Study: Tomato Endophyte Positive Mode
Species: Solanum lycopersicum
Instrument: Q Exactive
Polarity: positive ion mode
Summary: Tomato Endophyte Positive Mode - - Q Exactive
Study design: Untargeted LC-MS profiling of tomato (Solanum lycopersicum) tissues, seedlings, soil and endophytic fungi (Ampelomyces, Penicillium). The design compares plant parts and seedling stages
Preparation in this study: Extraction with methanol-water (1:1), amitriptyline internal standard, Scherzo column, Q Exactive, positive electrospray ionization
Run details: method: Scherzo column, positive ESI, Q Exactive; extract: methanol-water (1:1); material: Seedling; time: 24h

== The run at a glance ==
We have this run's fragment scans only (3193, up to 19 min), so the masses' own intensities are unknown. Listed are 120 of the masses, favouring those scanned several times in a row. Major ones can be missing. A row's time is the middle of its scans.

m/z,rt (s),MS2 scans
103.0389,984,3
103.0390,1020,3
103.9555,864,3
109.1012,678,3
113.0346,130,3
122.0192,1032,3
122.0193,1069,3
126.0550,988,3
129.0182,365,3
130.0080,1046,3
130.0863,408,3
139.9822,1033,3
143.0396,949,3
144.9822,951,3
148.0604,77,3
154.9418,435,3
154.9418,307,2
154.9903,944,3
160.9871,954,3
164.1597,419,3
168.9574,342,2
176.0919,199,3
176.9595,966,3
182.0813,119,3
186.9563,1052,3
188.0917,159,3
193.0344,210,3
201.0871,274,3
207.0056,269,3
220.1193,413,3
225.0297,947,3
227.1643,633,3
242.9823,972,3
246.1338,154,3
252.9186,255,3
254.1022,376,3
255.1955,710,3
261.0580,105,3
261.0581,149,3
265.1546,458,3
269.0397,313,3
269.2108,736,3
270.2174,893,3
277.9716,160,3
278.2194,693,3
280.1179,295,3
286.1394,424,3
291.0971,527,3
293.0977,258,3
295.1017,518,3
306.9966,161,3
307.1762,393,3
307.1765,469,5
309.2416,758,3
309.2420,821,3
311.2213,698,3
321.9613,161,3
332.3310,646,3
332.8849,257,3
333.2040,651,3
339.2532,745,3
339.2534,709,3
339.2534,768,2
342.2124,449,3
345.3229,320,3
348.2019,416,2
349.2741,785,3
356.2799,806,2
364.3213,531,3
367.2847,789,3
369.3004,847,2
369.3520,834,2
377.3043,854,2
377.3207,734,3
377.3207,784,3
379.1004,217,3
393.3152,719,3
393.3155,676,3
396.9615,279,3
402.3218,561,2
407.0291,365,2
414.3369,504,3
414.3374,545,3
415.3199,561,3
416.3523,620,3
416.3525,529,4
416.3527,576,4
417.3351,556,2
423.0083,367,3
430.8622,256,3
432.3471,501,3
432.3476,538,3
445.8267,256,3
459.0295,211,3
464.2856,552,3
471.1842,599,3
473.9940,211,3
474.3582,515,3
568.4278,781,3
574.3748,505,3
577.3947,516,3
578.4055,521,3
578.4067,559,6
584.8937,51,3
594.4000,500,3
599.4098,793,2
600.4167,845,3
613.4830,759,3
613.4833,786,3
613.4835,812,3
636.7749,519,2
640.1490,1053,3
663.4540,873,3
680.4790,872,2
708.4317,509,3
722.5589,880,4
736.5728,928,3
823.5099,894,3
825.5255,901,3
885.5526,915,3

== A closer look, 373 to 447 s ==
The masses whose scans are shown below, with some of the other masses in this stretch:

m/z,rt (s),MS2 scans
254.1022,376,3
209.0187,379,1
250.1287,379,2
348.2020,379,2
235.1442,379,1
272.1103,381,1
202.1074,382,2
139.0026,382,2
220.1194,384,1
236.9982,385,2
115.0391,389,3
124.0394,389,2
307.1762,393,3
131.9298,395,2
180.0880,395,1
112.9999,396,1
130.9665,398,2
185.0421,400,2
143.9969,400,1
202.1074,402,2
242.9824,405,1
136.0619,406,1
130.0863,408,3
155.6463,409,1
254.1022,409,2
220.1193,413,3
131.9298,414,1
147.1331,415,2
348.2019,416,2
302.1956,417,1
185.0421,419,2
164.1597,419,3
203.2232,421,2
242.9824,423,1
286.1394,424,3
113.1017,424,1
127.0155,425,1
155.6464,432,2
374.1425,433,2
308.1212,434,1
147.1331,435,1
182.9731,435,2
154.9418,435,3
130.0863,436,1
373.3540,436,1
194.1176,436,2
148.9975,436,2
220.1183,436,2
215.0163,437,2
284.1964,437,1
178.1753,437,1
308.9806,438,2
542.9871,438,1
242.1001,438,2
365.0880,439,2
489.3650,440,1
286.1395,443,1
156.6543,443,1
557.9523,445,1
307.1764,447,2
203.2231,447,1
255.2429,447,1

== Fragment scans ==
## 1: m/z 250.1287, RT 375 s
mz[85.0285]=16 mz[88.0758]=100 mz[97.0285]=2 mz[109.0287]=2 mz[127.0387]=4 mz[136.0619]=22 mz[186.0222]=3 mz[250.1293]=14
Tentative composition C11H16N5O2+. This scan alone may not settle the call.
Peak assignments:
- 85.0285 C4H5O2+
- 88.0758 C4H10NO+
- 136.0619 C5H6N5+
- 250.1293 C11H16N5O2+ (precursor)

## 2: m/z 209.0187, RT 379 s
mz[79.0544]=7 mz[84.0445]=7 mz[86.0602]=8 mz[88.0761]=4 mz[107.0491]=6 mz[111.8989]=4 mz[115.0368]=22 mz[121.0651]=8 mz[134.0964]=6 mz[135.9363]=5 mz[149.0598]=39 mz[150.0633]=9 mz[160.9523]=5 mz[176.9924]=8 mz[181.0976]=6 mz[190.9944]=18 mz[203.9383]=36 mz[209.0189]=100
Composition C4H11NaO6P+; not identified further. This scan alone may not settle the call.

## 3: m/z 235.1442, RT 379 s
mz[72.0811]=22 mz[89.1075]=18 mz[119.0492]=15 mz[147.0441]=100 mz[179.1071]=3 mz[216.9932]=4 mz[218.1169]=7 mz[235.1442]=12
[M+H]+ of C13H18N2O2, probably Coumaroyl putrescin, NCCCCNC(=O)C=Cc1ccc(O)cc1. Class: Cinnamic acids and derivatives.
Possible structures for C13H18N2O2 [M+H]+ (probability):
- Coumaroyl putrescin, NCCCCNC(=O)C=Cc1ccc(O)cc1 (75%)
- not listed (25%)
Peak assignments:
- 72.0811 C4H10N+ (piece *CCCCN)
- 89.1075 C4H13N2+ (piece *NCCCCN)
- 119.0492 C8H7O+ (piece *C=Cc1ccc(O)cc1)
- 147.0441 C9H7O2+ coumaroyl acylium
- 218.1169 C13H16NO2+ loss of NH3
- 235.1442 C13H19N2O2+ (precursor)

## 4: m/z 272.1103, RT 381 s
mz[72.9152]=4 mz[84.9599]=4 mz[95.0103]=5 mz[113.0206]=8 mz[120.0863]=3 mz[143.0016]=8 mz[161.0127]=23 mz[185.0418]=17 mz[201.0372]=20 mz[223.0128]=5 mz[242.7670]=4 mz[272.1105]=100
Tentative composition C11H15N5NaO2+. This ion alone may not settle the call.

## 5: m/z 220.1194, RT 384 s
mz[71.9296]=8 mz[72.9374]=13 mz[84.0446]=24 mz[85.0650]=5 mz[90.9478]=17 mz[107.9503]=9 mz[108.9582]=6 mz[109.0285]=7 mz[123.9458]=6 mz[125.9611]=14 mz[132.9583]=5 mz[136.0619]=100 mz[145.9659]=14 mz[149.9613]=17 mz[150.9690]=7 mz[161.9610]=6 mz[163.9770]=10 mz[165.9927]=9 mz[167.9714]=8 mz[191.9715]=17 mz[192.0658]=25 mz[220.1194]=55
[M+H]+ of C10H13N5O; probably Zeatin, CC(=CCNc1nc[nH]c2ncnc1-2)CO or a near isomer.
Possible structures for C10H13N5O [M+H]+ (probability):
- Zeatin, CC(=CCNc1nc[nH]c2ncnc1-2)CO (36%)
- CC(C)CC(=O)Nc1ncnc2[nH]cnc12 (in silico) (5%)
- CC(=O)CC(C)n1cnc2c(N)ncnc21 (in silico) (4%)
- not listed (55%)
Peak assignments:
- 84.0446 C4H6NO+
- 85.0650 C5H9O+
- 136.0619 C5H6N5+ loss of C5H8O
- 220.1194 C10H14N5O+ (precursor)

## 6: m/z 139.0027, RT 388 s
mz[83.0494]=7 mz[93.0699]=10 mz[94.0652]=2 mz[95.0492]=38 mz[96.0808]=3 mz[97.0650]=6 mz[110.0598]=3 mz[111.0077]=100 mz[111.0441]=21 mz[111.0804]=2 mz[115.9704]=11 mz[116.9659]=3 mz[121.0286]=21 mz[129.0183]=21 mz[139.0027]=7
Composition C6H3O4+; not identified further. Some main peaks are unassigned, so the spectrum may be mixed.

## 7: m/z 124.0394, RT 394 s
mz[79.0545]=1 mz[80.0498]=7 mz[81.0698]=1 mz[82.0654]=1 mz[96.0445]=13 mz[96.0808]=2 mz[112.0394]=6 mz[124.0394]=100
Likely formula C6H5NO2 ([M+H]+, ion C6H6NO2+).
Peak assignments:
- 80.0498 C5H6N+ loss of CO2
- 96.0445 C5H6NO+ loss of CO
- 124.0394 C6H6NO2+ (precursor)

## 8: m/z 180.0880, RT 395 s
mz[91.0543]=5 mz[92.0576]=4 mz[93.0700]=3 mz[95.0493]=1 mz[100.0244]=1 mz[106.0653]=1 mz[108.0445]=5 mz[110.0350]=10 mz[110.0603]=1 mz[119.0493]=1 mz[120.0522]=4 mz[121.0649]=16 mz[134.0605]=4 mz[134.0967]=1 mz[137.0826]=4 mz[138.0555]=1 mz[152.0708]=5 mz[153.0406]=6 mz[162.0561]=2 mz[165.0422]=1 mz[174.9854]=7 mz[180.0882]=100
Likely formula C7H9N5O ([M+H]+, ion C7H10N5O+).

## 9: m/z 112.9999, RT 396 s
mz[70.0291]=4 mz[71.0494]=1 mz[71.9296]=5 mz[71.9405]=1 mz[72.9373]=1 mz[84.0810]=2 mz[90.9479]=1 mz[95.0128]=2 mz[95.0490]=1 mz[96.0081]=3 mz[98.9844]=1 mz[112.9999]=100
No annotation.

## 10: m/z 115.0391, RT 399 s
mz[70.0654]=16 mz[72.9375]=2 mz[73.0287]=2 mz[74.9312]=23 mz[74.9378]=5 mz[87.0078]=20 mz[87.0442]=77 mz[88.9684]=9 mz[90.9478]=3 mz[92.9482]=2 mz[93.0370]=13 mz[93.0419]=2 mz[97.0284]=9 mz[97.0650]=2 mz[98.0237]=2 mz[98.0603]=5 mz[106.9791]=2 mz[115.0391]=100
Mass differences fit H2O to 97.0284, CO to 87.0442, C2H4 to 87.0078. Fragments with one fitting formula: 87.0442 C4H7O2+, 87.0078 C3H3O3+.

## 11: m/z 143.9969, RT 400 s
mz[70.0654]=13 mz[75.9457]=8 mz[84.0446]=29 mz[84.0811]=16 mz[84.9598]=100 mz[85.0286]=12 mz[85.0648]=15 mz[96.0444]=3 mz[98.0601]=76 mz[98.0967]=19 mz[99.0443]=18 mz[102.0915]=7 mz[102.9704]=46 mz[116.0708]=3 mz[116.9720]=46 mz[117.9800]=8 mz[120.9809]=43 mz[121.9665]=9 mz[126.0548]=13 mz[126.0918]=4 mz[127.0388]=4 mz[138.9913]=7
Unassigned.

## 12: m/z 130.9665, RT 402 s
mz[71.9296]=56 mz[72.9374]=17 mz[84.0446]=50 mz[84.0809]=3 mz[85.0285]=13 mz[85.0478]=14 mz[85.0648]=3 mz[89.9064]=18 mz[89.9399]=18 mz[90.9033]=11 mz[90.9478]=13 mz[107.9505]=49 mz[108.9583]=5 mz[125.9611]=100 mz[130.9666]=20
Likely inorganic or metal-containing ion.

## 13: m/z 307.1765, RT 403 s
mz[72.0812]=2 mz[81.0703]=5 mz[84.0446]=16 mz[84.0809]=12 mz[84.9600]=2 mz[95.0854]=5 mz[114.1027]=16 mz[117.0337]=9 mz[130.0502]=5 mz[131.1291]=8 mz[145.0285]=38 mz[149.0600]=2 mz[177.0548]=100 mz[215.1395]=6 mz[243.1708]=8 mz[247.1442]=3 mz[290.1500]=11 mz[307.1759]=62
[M+H]+ of C15H22N4O3, probably Feruloyl agmatine, COc1cc(C=CC(=O)NCCCCNC(=N)N)ccc1O. Class: Cinnamic acids and derivatives.
Possible structures for C15H22N4O3 [M+H]+ (probability):
- Feruloyl agmatine, COc1cc(C=CC(=O)NCCCCNC(=N)N)ccc1O (76%)
- not listed (24%)
Peak assignments:
- 81.0703 C6H9+
- 84.0446 C4H6NO+
- 84.0809 C5H10N+
- 95.0854 C7H11+
- 114.1027 C5H12N3+ (piece *CCCCNC(=N)N)
- 117.0337 C8H5O+
- 130.0502 C5H8NO3+
- 131.1291 C5H15N4+ (piece *NCCCCNC(=N)N)
- 145.0285 C9H5O2+
- 177.0548 C10H9O3+ feruloyl acylium
- 215.1395 C10H19N2O3+ loss of C5H4N2
- 290.1500 C15H20N3O3+ loss of NH3
- 307.1759 C15H23N4O3+ (precursor)

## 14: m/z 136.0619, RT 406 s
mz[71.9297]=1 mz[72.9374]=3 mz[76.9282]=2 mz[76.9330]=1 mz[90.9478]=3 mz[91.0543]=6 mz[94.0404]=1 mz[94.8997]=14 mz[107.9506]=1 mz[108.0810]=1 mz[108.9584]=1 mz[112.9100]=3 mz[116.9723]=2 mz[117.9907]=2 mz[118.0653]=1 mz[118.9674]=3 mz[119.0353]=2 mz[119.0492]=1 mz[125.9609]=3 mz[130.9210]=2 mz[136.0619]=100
Composition C5H6N5+; not identified further. Possibly formed in the source.

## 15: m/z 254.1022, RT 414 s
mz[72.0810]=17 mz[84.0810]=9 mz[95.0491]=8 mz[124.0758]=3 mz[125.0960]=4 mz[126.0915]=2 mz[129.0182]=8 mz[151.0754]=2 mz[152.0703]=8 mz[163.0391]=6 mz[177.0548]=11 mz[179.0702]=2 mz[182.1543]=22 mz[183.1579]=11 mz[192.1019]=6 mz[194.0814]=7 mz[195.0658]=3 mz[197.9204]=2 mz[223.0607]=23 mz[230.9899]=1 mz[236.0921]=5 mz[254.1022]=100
Likely formula C12H15NO5 ([M+H]+, ion C12H16NO5+).
Peak assignments:
- 72.0810 C4H10N+
- 84.0810 C5H10N+
- 95.0491 C6H7O+
- 124.0758 C7H10NO+
- 125.0960 C8H13O+
- 126.0915 C7H12NO+
- 129.0182 C5H5O4+
- 151.0754 C9H11O2+
- 152.0703 C8H10NO2+
- 163.0391 C9H7O3+ loss of C3H9NO2
- 177.0548 C10H9O3+ loss of C2H7NO2
- 179.0702 C10H11O3+ loss of C2H5NO2
- 192.1019 C11H14NO2+ loss of CH2O3
- 194.0814 C10H12NO3+ loss of C2H4O2
- 195.0658 C10H11O4+ loss of C2H5NO
- 223.0607 C11H11O5+ loss of CH5N
- 236.0921 C12H14NO4+ loss of H2O
- 254.1022 C12H16NO5+ (precursor)

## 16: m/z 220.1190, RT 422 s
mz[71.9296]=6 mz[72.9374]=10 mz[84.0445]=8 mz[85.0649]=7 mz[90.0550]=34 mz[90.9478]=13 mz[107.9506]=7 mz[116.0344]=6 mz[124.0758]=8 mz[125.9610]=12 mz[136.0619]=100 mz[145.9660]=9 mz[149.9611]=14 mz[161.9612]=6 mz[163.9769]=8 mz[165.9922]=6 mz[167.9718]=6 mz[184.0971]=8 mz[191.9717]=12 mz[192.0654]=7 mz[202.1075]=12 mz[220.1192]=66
[M+H]+ of C10H13N5O; probably Zeatin, CC(=CCNc1nc[nH]c2ncnc1-2)CO or a near isomer.

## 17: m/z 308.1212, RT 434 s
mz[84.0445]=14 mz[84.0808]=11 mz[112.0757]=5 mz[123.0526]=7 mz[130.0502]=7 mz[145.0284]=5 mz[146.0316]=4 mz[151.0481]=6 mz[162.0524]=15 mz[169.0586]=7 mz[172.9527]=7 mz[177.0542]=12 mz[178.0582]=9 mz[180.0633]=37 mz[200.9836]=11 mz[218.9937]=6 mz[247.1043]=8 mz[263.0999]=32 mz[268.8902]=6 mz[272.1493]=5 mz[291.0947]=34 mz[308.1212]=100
Tentative composition C12H19N3NaO5+.
Peak assignments:
- 84.0445 C4H6NO+
- 84.0808 C5H10N+
- 112.0757 C6H10NO+
- 123.0526 C4H8N2NaO+
- 130.0502 C5H8NO3+
- 145.0284 C9H5O2+
- 151.0481 C5H8N2NaO2+
- 162.0524 C7H9NNaO2+
- 169.0586 C5H10N2NaO3+
- 177.0542 C10H9O3+
- 178.0582 C6H9N3NaO2+
- 180.0633 C7H11NNaO3+
- 247.1043 C11H16N2NaO3+ loss of CH3NO2
- 263.0999 C11H16N2NaO4+ loss of CH3NO
- 291.0947 C12H16N2NaO5+ loss of NH3
- 308.1212 C12H19N3NaO5+ (precursor)

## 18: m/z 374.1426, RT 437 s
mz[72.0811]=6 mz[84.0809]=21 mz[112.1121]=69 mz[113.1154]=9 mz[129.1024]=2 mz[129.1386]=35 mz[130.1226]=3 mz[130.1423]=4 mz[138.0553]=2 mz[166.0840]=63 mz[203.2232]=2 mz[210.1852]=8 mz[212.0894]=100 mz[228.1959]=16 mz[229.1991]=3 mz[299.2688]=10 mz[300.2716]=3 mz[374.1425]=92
Tentative composition C14H25NNaO9+.
Peak assignments:
- 72.0811 C4H10N+
- 84.0809 C5H10N+
- 112.1121 C7H14N+
- 166.0840 C7H13NNaO2+
- 212.0894 C8H15NNaO4+
- 374.1425 C14H25NNaO9+ (precursor)

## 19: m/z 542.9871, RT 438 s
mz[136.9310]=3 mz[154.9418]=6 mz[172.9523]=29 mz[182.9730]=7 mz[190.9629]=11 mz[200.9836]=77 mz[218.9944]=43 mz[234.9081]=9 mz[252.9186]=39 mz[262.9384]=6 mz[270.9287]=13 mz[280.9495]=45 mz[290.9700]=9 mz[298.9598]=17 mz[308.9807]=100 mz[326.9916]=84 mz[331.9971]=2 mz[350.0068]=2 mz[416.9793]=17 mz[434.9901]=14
Likely inorganic or metal-containing ion.

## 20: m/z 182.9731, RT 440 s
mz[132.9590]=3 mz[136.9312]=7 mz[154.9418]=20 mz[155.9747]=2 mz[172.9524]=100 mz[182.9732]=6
Likely inorganic or metal-containing ion.

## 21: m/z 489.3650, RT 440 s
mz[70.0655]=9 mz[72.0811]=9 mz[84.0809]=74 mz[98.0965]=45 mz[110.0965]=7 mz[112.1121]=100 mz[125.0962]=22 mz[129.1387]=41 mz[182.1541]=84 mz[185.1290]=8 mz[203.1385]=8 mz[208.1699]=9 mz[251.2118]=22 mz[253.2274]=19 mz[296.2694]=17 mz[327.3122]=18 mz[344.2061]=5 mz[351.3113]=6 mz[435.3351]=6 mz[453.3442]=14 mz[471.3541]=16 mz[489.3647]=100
Likely formula C24H48N4O6 ([M+H]+, ion C24H49N4O6+).
Peak assignments:
- 70.0655 C4H8N+
- 72.0811 C4H10N+
- 84.0809 C5H10N+
- 98.0965 C6H12N+
- 110.0965 C7H12N+
- 112.1121 C7H14N+
- 125.0962 C8H13O+
- 129.1387 C7H17N2+
- 182.1541 C11H20NO+
- 185.1290 C9H17N2O2+
- 203.1385 C9H19N2O3+
- 208.1699 C13H22NO+
- 251.2118 C15H27N2O+
- 253.2274 C15H29N2O+
- 296.2694 C17H34N3O+
- 327.3122 C18H39N4O+
- 344.2061 C17H30NO6+
- 351.3113 C20H39N4O+
- 435.3351 C24H43N4O3+ loss of 3 H2O
- 453.3442 C24H45N4O4+ loss of 2 H2O
- 471.3541 C24H47N4O5+ loss of H2O
- 489.3647 C24H49N4O6+ (precursor)

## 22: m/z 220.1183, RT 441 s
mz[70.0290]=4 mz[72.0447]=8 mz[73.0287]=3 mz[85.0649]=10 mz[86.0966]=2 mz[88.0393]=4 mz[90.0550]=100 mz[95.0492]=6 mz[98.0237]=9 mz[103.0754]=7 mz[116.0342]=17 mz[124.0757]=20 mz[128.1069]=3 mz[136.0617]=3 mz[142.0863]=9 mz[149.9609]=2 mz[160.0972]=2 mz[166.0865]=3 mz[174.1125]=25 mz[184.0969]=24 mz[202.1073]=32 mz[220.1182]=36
[M+H]+, C9H17NO5, CC(C)(CO)C(O)C(=O)NCCC(=O)O, pantothenic acid [level 2] Stereochemistry is not determined. Class: Organic oxygen compounds / Organooxygen compounds.
Peak assignments:
- 70.0290 C3H4NO+
- 72.0447 C3H6NO+
- 73.0287 C3H5O2+
- 85.0649 C5H9O+
- 86.0966 C5H12N+
- 90.0550 C3H8NO2+
- 95.0492 C6H7O+
- 98.0237 C4H4NO2+
- 103.0754 C5H11O2+ (piece *C(O)C(C)(C)CO)
- 116.0342 C4H6NO3+ (piece *C(=O)NCCC(=O)O)
- 124.0757 C7H10NO+
- 142.0863 C7H12NO2+ loss of C2H6O3
- 160.0972 C7H14NO3+ (piece *CNC(=O)C(O)C(C)(C)CO)
- 166.0865 C9H12NO2+ loss of 3 H2O
- 174.1125 C8H16NO3+ loss of CH2O2
- 184.0969 C9H14NO3+ loss of 2 H2O
- 202.1073 C9H16NO4+ loss of H2O
- 220.1182 C9H18NO5+ (precursor)

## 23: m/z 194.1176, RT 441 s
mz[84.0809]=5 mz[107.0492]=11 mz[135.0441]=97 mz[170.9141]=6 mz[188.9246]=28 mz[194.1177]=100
[M]+ of C11H16NO2; a weak lead is (4-carboxyphenyl)methyl-trimethylazanium, C[N+](C)(C)Cc1ccc(C(=O)O)cc1 or something close to it.
Possible structures for C11H16NO2 [M]+ (probability):
- (4-carboxyphenyl)methyl-trimethylazanium, C[N+](C)(C)Cc1ccc(C(=O)O)cc1 (38%)
- (3-carboxyphenyl)methyl-trimethylazanium, C[N+](C)(C)Cc1cccc(C(=O)O)c1 (3%)
- not listed (59%)
Peak assignments:
- 84.0809 C5H10N+
- 107.0492 C7H7O+ loss of C4H9NO
- 135.0441 C8H7O2+ loss of C3H9N
- 194.1177 C11H16NO2+ (precursor)

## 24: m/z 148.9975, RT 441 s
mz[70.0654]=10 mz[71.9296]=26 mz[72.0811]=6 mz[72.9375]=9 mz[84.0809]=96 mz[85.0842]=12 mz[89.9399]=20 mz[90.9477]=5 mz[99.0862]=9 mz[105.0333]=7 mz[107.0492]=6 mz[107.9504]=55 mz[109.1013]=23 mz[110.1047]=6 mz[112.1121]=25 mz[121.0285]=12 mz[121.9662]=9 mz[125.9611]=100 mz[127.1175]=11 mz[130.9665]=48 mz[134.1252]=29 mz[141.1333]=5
Likely inorganic or metal-containing ion.

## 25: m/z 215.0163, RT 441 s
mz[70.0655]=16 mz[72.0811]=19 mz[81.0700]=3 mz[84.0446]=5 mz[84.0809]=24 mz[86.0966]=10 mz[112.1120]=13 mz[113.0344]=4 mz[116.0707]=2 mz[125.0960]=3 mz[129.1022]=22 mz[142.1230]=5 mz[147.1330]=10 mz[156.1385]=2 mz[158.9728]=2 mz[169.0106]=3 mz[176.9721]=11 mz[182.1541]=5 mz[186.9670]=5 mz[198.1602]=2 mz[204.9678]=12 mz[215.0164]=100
Likely inorganic or metal-containing ion. This scan alone may not settle the call.

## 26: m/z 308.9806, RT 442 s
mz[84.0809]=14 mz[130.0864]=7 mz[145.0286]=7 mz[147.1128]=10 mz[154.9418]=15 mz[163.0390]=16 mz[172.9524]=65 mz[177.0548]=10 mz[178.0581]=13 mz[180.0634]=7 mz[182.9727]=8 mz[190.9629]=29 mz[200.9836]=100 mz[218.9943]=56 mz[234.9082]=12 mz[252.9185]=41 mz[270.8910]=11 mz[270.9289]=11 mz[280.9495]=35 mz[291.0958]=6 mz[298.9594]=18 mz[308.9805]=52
Likely inorganic or metal-containing ion.

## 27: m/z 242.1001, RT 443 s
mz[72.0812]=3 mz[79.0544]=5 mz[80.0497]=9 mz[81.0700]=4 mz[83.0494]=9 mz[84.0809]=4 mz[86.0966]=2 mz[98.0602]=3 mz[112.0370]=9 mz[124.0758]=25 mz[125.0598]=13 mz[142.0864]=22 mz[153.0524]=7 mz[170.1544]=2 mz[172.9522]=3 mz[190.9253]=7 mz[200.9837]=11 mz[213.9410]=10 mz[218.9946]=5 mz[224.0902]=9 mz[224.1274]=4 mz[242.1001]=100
Comes out with scan 22, and the two masses fit one molecule, C9H17NO5, as [M+H]+ there and [M+Na]+ here. [M+Na]+ of C9H17NO5, probably pantothenic acid, CC(C)(CO)C(O)C(=O)NCCC(=O)O. This ion alone may not settle the call.
Peak assignments:
- 72.0812 C4H10N+
- 79.0544 C6H7+
- 80.0497 C5H6N+
- 81.0700 C6H9+
- 83.0494 C5H7O+
- 84.0809 C5H10N+
- 86.0966 C5H12N+
- 98.0602 C5H8NO+
- 112.0370 C3H7NNaO2+
- 124.0758 C7H10NO+
- 125.0598 C7H9O2+
- 142.0864 C7H12NO2+
- 153.0524 C6H10NaO3+ loss of C3H7NO2
- 224.0902 C9H15NNaO4+ loss of H2O
- 242.1001 C9H17NNaO5+ (precursor)

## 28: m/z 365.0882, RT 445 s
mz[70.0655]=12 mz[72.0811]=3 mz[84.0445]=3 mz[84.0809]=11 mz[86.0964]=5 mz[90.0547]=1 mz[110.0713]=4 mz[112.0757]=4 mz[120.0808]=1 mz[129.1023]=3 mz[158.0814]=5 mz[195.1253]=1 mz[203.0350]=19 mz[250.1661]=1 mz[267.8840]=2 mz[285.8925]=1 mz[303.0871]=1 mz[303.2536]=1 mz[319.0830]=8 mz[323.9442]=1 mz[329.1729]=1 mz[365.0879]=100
Mass differences fit CH2O2 to 319.0830, C6H10O5 to 203.0350. Ranked ion formulas (unconfirmed): C18H13N4O5+ 0.59. The first would be C18H12N4O5 as [M+H]+. If C18H13N4O5+: assigned product ions: 319.0830 C17H11N4O3+, 303.0871 C17H11N4O2+, 84.0445 C4H6NO+.

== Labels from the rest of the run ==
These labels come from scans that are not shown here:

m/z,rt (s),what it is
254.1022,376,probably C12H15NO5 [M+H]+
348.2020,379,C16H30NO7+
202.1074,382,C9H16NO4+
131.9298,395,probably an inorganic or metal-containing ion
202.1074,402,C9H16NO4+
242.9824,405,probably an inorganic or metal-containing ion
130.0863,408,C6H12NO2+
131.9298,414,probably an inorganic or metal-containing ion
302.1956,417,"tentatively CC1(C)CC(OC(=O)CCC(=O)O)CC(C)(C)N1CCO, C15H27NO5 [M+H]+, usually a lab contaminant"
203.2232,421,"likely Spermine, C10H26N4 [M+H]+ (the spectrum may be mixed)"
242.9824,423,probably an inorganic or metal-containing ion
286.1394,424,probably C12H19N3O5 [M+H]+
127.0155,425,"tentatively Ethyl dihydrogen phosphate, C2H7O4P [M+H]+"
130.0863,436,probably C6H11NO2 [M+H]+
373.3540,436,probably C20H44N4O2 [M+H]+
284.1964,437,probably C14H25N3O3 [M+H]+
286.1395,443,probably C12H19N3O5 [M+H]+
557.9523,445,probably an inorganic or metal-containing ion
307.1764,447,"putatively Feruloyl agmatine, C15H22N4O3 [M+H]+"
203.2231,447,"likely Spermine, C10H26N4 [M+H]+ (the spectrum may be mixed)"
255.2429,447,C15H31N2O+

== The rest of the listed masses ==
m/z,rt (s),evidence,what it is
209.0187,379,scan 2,probably C4H11NaO6P+
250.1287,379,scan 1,tentatively C11H16N5O2+
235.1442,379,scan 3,"likely Coumaroyl putrescin, C13H18N2O2 [M+H]+"
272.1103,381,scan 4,tentatively C11H15N5NaO2+
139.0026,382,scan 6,probably C6H3O4+ (the spectrum may be mixed)
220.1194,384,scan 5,"likely Zeatin or an isomer, C10H13N5O [M+H]+"
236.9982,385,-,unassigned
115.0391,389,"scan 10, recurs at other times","unassigned (perhaps background, or a peak's tail)"
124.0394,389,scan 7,probably C6H5NO2 [M+H]+
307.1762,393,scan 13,"likely Feruloyl agmatine, C15H22N4O3 [M+H]+"
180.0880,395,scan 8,probably C7H9N5O [M+H]+
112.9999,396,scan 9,unassigned
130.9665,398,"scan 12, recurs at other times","probably an inorganic or metal-containing ion (perhaps background, or a peak's tail)"
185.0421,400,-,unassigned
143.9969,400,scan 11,unassigned
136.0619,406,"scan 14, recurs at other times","probably C5H6N5+ (perhaps background, or a peak's tail)"
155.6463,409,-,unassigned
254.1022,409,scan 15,probably C12H15NO5 [M+H]+
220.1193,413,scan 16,"likely Zeatin or an isomer, C10H13N5O [M+H]+"
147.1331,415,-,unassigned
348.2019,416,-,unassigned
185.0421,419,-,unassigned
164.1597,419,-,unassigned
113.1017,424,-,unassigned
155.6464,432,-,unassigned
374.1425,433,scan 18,tentatively C14H25NNaO9+
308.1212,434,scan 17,tentatively C12H19N3NaO5+
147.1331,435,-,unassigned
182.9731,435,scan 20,probably an inorganic or metal-containing ion
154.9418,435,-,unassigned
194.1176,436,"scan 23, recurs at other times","tentatively (4-carboxyphenyl)methyl-trimethylazanium or an isomer, C11H16NO2 [M]+, usually a lab contaminant (perhaps background, or a peak's tail)"
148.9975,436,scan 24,probably an inorganic or metal-containing ion
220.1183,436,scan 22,"putatively pantothenic acid, C9H17NO5 [M+H]+"
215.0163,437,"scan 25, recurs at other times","probably an inorganic or metal-containing ion (perhaps background, or a peak's tail)"
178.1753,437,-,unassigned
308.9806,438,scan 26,probably an inorganic or metal-containing ion
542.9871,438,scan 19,probably an inorganic or metal-containing ion
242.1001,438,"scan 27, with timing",probably [M+Na]+ of the molecule that gives 220.1183 (putatively pantothenic acid)
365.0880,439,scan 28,unassigned
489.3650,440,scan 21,probably C24H48N4O6 [M+H]+
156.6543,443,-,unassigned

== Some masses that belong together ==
- At 436 s, 2 masses probably come from one molecule, putatively pantothenic acid (C9H17NO5): 220.1183 [M+H]+ and 242.1001 [M+Na]+.